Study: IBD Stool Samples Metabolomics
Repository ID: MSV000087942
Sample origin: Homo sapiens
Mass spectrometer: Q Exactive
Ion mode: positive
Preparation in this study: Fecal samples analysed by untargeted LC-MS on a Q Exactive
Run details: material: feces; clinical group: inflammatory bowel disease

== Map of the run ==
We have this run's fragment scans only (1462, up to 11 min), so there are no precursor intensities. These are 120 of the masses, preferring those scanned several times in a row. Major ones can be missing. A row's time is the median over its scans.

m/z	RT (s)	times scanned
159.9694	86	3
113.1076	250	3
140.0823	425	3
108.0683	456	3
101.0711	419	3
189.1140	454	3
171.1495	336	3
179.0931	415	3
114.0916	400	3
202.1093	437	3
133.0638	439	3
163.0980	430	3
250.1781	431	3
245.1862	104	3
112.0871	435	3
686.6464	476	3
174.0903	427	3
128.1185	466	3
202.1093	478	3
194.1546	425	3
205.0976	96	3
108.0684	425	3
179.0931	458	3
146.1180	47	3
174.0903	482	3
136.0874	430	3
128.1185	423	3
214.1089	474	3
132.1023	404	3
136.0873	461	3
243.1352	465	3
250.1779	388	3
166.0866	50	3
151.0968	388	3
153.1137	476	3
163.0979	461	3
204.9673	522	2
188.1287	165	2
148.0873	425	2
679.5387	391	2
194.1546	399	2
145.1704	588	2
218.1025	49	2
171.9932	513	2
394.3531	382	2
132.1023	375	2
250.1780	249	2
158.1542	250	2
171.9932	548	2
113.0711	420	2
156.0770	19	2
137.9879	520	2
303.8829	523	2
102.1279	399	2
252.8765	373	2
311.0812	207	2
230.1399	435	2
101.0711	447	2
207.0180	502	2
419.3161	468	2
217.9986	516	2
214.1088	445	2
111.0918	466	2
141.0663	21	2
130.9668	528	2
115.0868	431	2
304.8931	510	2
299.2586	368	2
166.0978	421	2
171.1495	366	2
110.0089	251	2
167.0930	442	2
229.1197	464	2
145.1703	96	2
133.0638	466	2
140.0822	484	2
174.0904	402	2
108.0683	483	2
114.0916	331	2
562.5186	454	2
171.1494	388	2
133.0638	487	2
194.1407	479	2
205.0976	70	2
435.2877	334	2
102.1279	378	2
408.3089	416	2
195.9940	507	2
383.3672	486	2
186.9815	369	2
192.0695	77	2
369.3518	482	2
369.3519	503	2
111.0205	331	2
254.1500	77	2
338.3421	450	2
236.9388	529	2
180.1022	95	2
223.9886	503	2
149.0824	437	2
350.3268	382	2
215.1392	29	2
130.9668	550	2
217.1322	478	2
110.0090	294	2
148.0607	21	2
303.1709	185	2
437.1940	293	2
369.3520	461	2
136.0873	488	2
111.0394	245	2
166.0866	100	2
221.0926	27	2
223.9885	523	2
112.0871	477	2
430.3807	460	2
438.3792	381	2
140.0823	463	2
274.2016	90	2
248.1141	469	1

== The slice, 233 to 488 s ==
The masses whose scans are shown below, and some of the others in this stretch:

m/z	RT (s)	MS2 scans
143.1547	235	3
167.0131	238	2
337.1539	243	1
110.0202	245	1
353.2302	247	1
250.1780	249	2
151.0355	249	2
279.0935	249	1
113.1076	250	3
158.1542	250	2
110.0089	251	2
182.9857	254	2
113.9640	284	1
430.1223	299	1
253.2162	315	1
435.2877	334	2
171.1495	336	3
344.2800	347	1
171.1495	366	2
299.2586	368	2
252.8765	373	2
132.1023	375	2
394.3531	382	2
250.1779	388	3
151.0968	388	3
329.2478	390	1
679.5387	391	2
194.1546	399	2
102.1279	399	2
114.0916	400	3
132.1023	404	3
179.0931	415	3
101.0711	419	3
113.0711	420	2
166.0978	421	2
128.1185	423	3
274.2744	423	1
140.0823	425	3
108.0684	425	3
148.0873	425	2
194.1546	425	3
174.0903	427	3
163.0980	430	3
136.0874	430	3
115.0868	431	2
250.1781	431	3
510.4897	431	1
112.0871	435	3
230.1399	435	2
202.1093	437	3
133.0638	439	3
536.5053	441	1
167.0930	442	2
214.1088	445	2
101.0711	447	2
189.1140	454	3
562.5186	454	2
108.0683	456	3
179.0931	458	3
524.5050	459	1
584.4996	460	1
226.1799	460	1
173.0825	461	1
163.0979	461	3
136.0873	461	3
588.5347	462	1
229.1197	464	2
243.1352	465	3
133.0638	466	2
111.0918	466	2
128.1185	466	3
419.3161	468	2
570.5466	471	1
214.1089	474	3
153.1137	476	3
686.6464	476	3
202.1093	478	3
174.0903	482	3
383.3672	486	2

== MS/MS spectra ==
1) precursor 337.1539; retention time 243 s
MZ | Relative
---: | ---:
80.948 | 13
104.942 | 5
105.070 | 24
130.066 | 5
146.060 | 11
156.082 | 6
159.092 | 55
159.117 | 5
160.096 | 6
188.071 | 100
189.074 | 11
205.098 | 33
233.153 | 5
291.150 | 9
[M+H]+ of C20H20N2O3; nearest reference c1cccc2c(CC(NC(=O)CCc3ccccc3)C(=O)O)c[nH]c12, or a close isomer.
Assigned peaks: 105.070: C8H9+; 130.066: C9H8N+; 146.060: C9H8NO+ (loss of C11H13NO2); 159.092: C10H11N2+ (loss of C10H10O3); 188.071: C11H10NO2+ (loss of C9H11NO); 205.098: C11H13N2O2+ (loss of C9H8O); 291.150: C19H19N2O+ (loss of CH2O2)

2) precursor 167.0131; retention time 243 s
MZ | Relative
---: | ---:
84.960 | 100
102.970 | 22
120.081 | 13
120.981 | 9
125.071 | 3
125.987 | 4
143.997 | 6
Reads as calcium adduct ion (CaC5H7N2O2+). Estimated probability 0.86.

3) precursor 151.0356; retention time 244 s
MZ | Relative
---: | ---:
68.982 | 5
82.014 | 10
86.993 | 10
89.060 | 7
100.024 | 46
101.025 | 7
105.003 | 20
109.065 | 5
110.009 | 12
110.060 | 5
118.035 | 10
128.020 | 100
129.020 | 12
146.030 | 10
Reads as magnesium adduct ion (MgC5H7N2O2+). Estimated probability 0.79.

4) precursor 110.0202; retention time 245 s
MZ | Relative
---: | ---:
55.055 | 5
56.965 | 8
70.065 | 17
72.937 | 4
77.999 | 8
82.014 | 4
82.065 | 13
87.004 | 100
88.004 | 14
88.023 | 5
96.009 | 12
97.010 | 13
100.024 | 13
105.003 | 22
Reads as inorganic or metal-containing ion. Estimated probability 0.91.

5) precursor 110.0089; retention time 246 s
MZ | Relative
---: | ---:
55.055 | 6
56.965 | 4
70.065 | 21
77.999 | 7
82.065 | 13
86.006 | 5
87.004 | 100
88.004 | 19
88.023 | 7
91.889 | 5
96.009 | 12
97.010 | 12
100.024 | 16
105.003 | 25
Reads as magnesium adduct ion (MgC3H4NO2+). Estimated probability 0.94.

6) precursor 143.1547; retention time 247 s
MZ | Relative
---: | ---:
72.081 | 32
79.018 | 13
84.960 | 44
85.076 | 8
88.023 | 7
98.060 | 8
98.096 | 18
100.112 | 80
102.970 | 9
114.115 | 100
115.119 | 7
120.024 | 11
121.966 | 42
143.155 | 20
C8H19N2+; most likely C8H18N2 as [M+H]+. No structure assigned. Estimated probability 0.74.
Assigned peaks: 72.081: C4H10N+ (loss of C4H9N); 85.076: C4H9N2+ (loss of C4H10); 98.096: C6H12N+ (loss of C2H7N); 100.112: C6H14N+ (loss of C2H5N); 143.155: C8H19N2+ (precursor)

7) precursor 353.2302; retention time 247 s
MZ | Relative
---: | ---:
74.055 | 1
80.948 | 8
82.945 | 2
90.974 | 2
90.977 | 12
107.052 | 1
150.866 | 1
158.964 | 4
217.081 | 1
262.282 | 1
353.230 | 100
Ion formula probably C18H34NaO5+. This scan alone may not settle the call.

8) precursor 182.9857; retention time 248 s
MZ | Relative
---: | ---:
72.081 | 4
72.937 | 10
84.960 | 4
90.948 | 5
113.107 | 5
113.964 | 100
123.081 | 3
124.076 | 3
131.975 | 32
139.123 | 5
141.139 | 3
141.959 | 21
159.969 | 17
Reads as inorganic or metal-containing ion. Estimated probability 0.80.

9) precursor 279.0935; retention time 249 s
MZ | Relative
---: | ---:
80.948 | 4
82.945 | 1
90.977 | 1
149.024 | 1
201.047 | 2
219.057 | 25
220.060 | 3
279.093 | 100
Ion formula probably C18H16OP+.

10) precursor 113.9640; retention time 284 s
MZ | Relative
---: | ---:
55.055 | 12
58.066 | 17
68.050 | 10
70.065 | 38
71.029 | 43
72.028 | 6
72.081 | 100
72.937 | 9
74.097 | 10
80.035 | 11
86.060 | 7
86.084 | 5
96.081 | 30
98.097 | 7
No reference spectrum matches. Formula: undetermined.

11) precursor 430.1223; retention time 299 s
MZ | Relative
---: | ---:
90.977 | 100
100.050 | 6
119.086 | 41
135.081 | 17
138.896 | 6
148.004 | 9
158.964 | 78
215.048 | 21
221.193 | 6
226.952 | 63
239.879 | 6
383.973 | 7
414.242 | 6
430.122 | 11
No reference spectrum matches. Formula: undetermined. Small ions: 135.081 C9H11O+, 119.086 C9H11+, 100.050 C3H6N3O+.

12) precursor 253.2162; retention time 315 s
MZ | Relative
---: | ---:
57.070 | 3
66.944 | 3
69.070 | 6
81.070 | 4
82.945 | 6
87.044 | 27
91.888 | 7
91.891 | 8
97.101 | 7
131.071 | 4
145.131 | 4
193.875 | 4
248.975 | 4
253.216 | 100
Ion formula probably C16H29O2+. Estimated probability 0.77.
Assigned peaks: 57.070: C4H9+ (loss of C12H20O2); 69.070: C5H9+ (loss of C11H20O2); 81.070: C6H9+ (loss of C10H20O2); 87.044: C4H7O2+ (loss of C12H22); 97.101: C7H13+ (loss of C9H16O2); 253.216: C16H29O2+ (precursor)

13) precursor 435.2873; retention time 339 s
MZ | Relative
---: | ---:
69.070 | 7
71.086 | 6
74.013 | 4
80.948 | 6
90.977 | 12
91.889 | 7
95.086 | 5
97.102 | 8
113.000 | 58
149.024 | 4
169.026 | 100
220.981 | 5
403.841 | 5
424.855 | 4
C22H44O6P+; most likely C22H43O6P as [M+H]+. No structure assigned. This scan alone may not settle the call. Estimated probability 0.90.
Possible structures for C22H43O6P [M+H]+ (probability): CCCCCCCCC=CCCCCCCC=COCC(O)COP(=O)(O)OC (in silico): 12%; none of these: 88%
Assigned peaks: 69.070: C5H9+; 71.086: C5H11+; 95.086: C7H11+; 97.102: C7H13+; 113.000: CH6O4P+; 149.024: C8H5O3+; 169.026: C4H10O5P+

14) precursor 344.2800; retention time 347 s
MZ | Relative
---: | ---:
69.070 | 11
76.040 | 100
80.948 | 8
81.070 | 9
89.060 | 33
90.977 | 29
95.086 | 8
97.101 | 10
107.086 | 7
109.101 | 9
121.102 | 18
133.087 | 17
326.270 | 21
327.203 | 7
Ion formula C19H38NO4+; adduct and structure open. Estimated probability 0.97. Class: Carboxylic acids and derivatives. This scan alone may not settle the call.
Assigned peaks: 69.070: C5H9+; 76.040: C2H6NO2+; 81.070: C6H9+; 95.086: C7H11+; 97.101: C7H13+; 107.086: C8H11+; 109.101: C8H13+; 121.102: C9H13+; 326.270: C19H36NO3+ (loss of H2O)

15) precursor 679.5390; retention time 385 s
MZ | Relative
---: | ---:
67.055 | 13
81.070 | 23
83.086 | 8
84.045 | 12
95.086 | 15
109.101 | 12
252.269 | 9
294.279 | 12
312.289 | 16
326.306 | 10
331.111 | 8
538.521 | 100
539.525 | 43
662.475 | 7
[M+H]+ of PE-Cer 34:0;O3, C36H75N2O7P. Estimated probability 0.91.
Assigned peaks: 67.055: C5H7+; 81.070: C6H9+; 83.086: C6H11+; 84.045: C4H6NO+; 95.086: C7H11+; 109.101: C8H13+; 252.269: C17H34N+; 294.279: C19H36NO+; 326.306: C20H40NO2+; 538.521: C34H68NO3+ (loss of C2H8NO4P)

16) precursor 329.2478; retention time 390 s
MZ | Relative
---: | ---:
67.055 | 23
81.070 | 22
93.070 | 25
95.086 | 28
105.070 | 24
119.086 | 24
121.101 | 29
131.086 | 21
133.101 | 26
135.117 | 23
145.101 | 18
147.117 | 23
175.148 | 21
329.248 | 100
Ion formula C22H33O2+; adduct and structure open. Estimated probability 1.00. Class: Fatty Acyls.
Assigned peaks: 67.055: C5H7+; 81.070: C6H9+; 93.070: C7H9+; 95.086: C7H11+; 105.070: C8H9+; 119.086: C9H11+; 121.101: C9H13+; 131.086: C10H11+ (loss of C12H22O2); 133.101: C10H13+ (loss of C12H20O2); 135.117: C10H15+ (loss of C12H18O2); 145.101: C11H13+ (loss of C11H20O2); 147.117: C11H15+ (loss of C11H18O2); 175.148: C13H19+ (loss of C9H14O2); 329.248: C22H33O2+ (precursor)

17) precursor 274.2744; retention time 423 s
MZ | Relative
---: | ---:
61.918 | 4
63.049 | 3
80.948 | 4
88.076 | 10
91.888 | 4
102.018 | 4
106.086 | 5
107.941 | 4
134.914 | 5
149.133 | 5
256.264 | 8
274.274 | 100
Ion formula C16H36NO2+; adduct and structure open. Estimated probability 1.00.
Assigned peaks: 88.076: C4H10NO+ (loss of C12H26O); 106.086: C4H12NO2+ (loss of C12H24); 149.133: C11H17+; 256.264: C16H34NO+ (loss of H2O); 274.274: C16H36NO2+ (precursor)

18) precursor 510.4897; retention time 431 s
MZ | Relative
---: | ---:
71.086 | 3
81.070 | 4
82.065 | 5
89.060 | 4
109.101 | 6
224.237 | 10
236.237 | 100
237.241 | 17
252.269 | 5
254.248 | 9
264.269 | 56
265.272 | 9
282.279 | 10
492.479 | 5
ceramide; Cer 32:1;O2; C32H63NO3; [M+H]+. Only the total of carbons and double bonds is known.
Assigned peaks: 82.065: C5H8N+; 109.101: C8H13+; 224.237: C15H30N+; 236.237: C16H30N+; 252.269: C17H34N+; 254.248: C16H32NO+; 264.269: C18H34N+; 282.279: C18H36NO+; 492.479: C32H62NO2+ (loss of H2O)

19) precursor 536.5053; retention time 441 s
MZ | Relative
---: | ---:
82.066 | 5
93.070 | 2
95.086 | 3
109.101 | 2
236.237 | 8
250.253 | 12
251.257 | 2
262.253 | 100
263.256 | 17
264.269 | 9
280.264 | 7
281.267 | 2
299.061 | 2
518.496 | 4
A weak lead: Cer 34:2;O2, C34H65NO3, [M+H]+. Estimated probability 0.53.
Assigned peaks: 82.066: C5H8N+; 236.237: C16H30N+; 250.253: C17H32N+; 262.253: C18H32N+; 264.269: C18H34N+; 280.264: C18H34NO+

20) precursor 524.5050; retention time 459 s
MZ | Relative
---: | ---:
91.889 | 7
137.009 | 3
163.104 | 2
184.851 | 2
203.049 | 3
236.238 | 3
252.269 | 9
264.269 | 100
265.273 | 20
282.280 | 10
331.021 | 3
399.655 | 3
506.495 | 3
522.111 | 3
ceramide; Cer 18:1;O2/15:0; C33H65NO3; [M+H]+. Double-bond positions are not determined.
Assigned peaks: 252.269: C17H34N+; 264.269: C18H34N+; 282.280: C18H36NO+

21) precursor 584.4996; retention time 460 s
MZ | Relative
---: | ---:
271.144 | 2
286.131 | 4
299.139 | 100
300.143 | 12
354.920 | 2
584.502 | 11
Ion formula C36H67NNaO3+; adduct and structure open. Another ion of the same compound would help confirm this.

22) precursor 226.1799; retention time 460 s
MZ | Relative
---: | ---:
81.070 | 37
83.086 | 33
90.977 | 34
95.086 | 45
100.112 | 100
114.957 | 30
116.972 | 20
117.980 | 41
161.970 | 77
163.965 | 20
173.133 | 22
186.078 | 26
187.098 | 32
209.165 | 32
Ion formula probably C13H24NO2+. This spectrum alone may not be enough to confirm it. Much of the strong signal is not assigned to this ion.

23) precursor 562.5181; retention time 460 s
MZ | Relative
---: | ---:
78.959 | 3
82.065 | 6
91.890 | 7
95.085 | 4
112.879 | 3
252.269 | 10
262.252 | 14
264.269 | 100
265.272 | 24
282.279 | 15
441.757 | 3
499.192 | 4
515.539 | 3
Level 3: Cer 18:1;O2/18:2 | C36H67NO3 | [M+H]+.
Assigned peaks: 82.065: C5H8N+; 252.269: C17H34N+; 264.269: C18H34N+; 282.279: C18H36NO+

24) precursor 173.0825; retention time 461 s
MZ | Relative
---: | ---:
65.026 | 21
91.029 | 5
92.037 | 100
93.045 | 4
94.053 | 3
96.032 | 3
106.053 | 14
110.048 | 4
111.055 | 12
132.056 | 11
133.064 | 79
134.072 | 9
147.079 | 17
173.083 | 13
Ion formula C9H9N4+; adduct and structure open. Possibly formed in the source. Estimated probability 0.92.
Assigned peaks: 65.026: C4H3N+•; 91.029: C5H3N2+ (loss of C4H6N2); 92.037: C5H4N2+•; 106.053: C6H6N2+•; 132.056: C7H6N3+ (loss of C2H3N); 133.064: C7H7N3+•; 134.072: C7H8N3+ (loss of C2HN); 147.079: C8H9N3+•; 173.083: C9H9N4+ (precursor)

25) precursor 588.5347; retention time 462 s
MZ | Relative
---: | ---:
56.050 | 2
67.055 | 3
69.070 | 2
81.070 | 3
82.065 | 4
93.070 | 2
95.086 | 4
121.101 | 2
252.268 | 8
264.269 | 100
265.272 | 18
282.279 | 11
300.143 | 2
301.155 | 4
C38H70NO3+; most likely C38H69NO3 as [M+H]+. No structure assigned. Estimated probability 0.98.
Assigned peaks: 82.065: C5H8N+; 95.086: C7H11+; 252.268: C17H34N+; 264.269: C18H34N+; 282.279: C18H36NO+

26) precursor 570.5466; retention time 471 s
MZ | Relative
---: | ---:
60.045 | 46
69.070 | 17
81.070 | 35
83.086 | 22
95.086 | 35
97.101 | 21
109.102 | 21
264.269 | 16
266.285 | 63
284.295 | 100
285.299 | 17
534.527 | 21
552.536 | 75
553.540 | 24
C35H72NO4+; most likely C35H71NO4 as [M+H]+. No structure assigned. Estimated probability 0.98. Class: Sphingolipids.
Assigned peaks: 60.045: C2H6NO+; 69.070: C5H9+; 81.070: C6H9+; 83.086: C6H11+; 95.086: C7H11+; 97.101: C7H13+; 109.102: C8H13+; 264.269: C18H34N+; 266.285: C18H36N+; 284.295: C18H38NO+; 534.527: C35H68NO2+ (loss of 2 H2O); 552.536: C35H70NO3+ (loss of H2O)

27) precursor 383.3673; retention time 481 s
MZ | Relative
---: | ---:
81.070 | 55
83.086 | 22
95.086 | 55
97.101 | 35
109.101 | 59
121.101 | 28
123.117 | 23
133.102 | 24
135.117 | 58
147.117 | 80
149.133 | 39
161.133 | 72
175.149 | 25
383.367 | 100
Ion formula C28H47+; adduct and structure open. Estimated probability 1.00.
Possible structures (probability): Campesterol, CC(C)C(C)CCC(C)C1CCC2C3CC=C4CC(O)CCC4(C)C3CCC12C as [M+H-H2O]+: 26%; 6alpha-hydroxycampestanol, CC(C)C(C)CCC(C)C1CCC2C3CC(O)C4CC(O)CCC4(C)C3CCC12C as [M+H-2H2O]+: 4%; none of these: 70%
Assigned peaks: 81.070: C6H9+; 83.086: C6H11+; 95.086: C7H11+; 97.101: C7H13+; 109.101: C8H13+; 121.101: C9H13+; 123.117: C9H15+; 133.102: C10H13+; 135.117: C10H15+; 147.117: C11H15+; 149.133: C11H17+; 161.133: C12H17+; 175.149: C13H19+; 383.367: C28H47+ (precursor)

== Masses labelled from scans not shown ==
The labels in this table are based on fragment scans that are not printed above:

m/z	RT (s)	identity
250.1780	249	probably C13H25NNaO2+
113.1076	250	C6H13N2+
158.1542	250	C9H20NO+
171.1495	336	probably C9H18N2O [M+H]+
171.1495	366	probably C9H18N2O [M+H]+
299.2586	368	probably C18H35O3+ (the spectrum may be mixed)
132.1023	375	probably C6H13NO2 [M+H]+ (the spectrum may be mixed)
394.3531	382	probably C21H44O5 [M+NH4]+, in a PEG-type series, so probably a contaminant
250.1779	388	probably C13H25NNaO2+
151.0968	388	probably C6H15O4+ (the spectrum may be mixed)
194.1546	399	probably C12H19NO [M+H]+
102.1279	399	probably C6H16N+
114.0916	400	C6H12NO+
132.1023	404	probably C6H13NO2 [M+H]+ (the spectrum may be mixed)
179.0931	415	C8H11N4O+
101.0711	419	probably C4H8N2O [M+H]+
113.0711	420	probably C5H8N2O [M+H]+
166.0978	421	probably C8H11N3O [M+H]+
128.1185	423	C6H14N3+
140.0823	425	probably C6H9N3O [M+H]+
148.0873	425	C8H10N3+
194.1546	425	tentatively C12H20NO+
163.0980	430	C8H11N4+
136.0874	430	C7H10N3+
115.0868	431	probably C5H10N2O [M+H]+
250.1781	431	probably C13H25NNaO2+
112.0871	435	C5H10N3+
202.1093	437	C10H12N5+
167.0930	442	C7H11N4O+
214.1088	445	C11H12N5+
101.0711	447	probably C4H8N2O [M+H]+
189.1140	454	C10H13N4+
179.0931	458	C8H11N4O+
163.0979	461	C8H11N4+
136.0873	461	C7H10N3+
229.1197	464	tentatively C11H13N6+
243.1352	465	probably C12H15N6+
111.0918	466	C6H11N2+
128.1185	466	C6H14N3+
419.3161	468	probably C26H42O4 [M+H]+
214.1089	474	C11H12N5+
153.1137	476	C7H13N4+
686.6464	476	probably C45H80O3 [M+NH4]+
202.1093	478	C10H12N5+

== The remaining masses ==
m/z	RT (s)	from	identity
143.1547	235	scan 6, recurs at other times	probably C8H18N2 [M+H]+ (perhaps background, or a peak's tail)
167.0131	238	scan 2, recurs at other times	probably a calcium adduct ion (perhaps background, or a peak's tail)
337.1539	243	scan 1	tentatively O=C(CCc1ccccc1)NC(Cc1c[nH]c2ccccc12)C(=O)O or an isomer, C20H20N2O3 [M+H]+
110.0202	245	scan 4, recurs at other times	probably an inorganic or metal-containing ion (perhaps background, or a peak's tail)
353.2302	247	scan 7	tentatively C18H34NaO5+
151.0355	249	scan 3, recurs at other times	probably a magnesium adduct ion (perhaps background, or a peak's tail)
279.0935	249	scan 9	tentatively C18H16OP+
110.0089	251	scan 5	probably a magnesium adduct ion
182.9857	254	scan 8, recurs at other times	probably an inorganic or metal-containing ion (perhaps background, or a peak's tail)
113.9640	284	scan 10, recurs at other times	unassigned (perhaps background, or a peak's tail)
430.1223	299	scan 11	unassigned
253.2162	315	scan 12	tentatively C16H29O2+
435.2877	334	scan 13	probably C22H43O6P [M+H]+
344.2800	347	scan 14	probably C19H38NO4+
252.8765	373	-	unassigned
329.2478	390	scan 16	C22H33O2+
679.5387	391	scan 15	PE-Cer 34:0;O3, C36H75N2O7P [M+H]+
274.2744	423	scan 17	C16H36NO2+
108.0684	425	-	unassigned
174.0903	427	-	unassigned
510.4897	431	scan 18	Cer 32:1;O2, C32H63NO3 [M+H]+
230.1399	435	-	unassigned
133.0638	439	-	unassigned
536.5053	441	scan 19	tentatively Cer 34:2;O2, C34H65NO3 [M+H]+
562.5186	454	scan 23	Cer 18:1;O2/18:2, C36H67NO3 [M+H]+
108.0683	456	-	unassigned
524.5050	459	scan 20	Cer 18:1;O2/15:0, C33H65NO3 [M+H]+
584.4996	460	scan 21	probably C36H67NNaO3+
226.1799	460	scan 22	tentatively C13H24NO2+ (the spectrum may be mixed)
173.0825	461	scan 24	probably C9H9N4+
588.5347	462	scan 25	probably C38H69NO3 [M+H]+
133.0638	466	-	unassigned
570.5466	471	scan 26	probably C35H71NO4 [M+H]+
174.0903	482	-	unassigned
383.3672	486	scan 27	C28H47+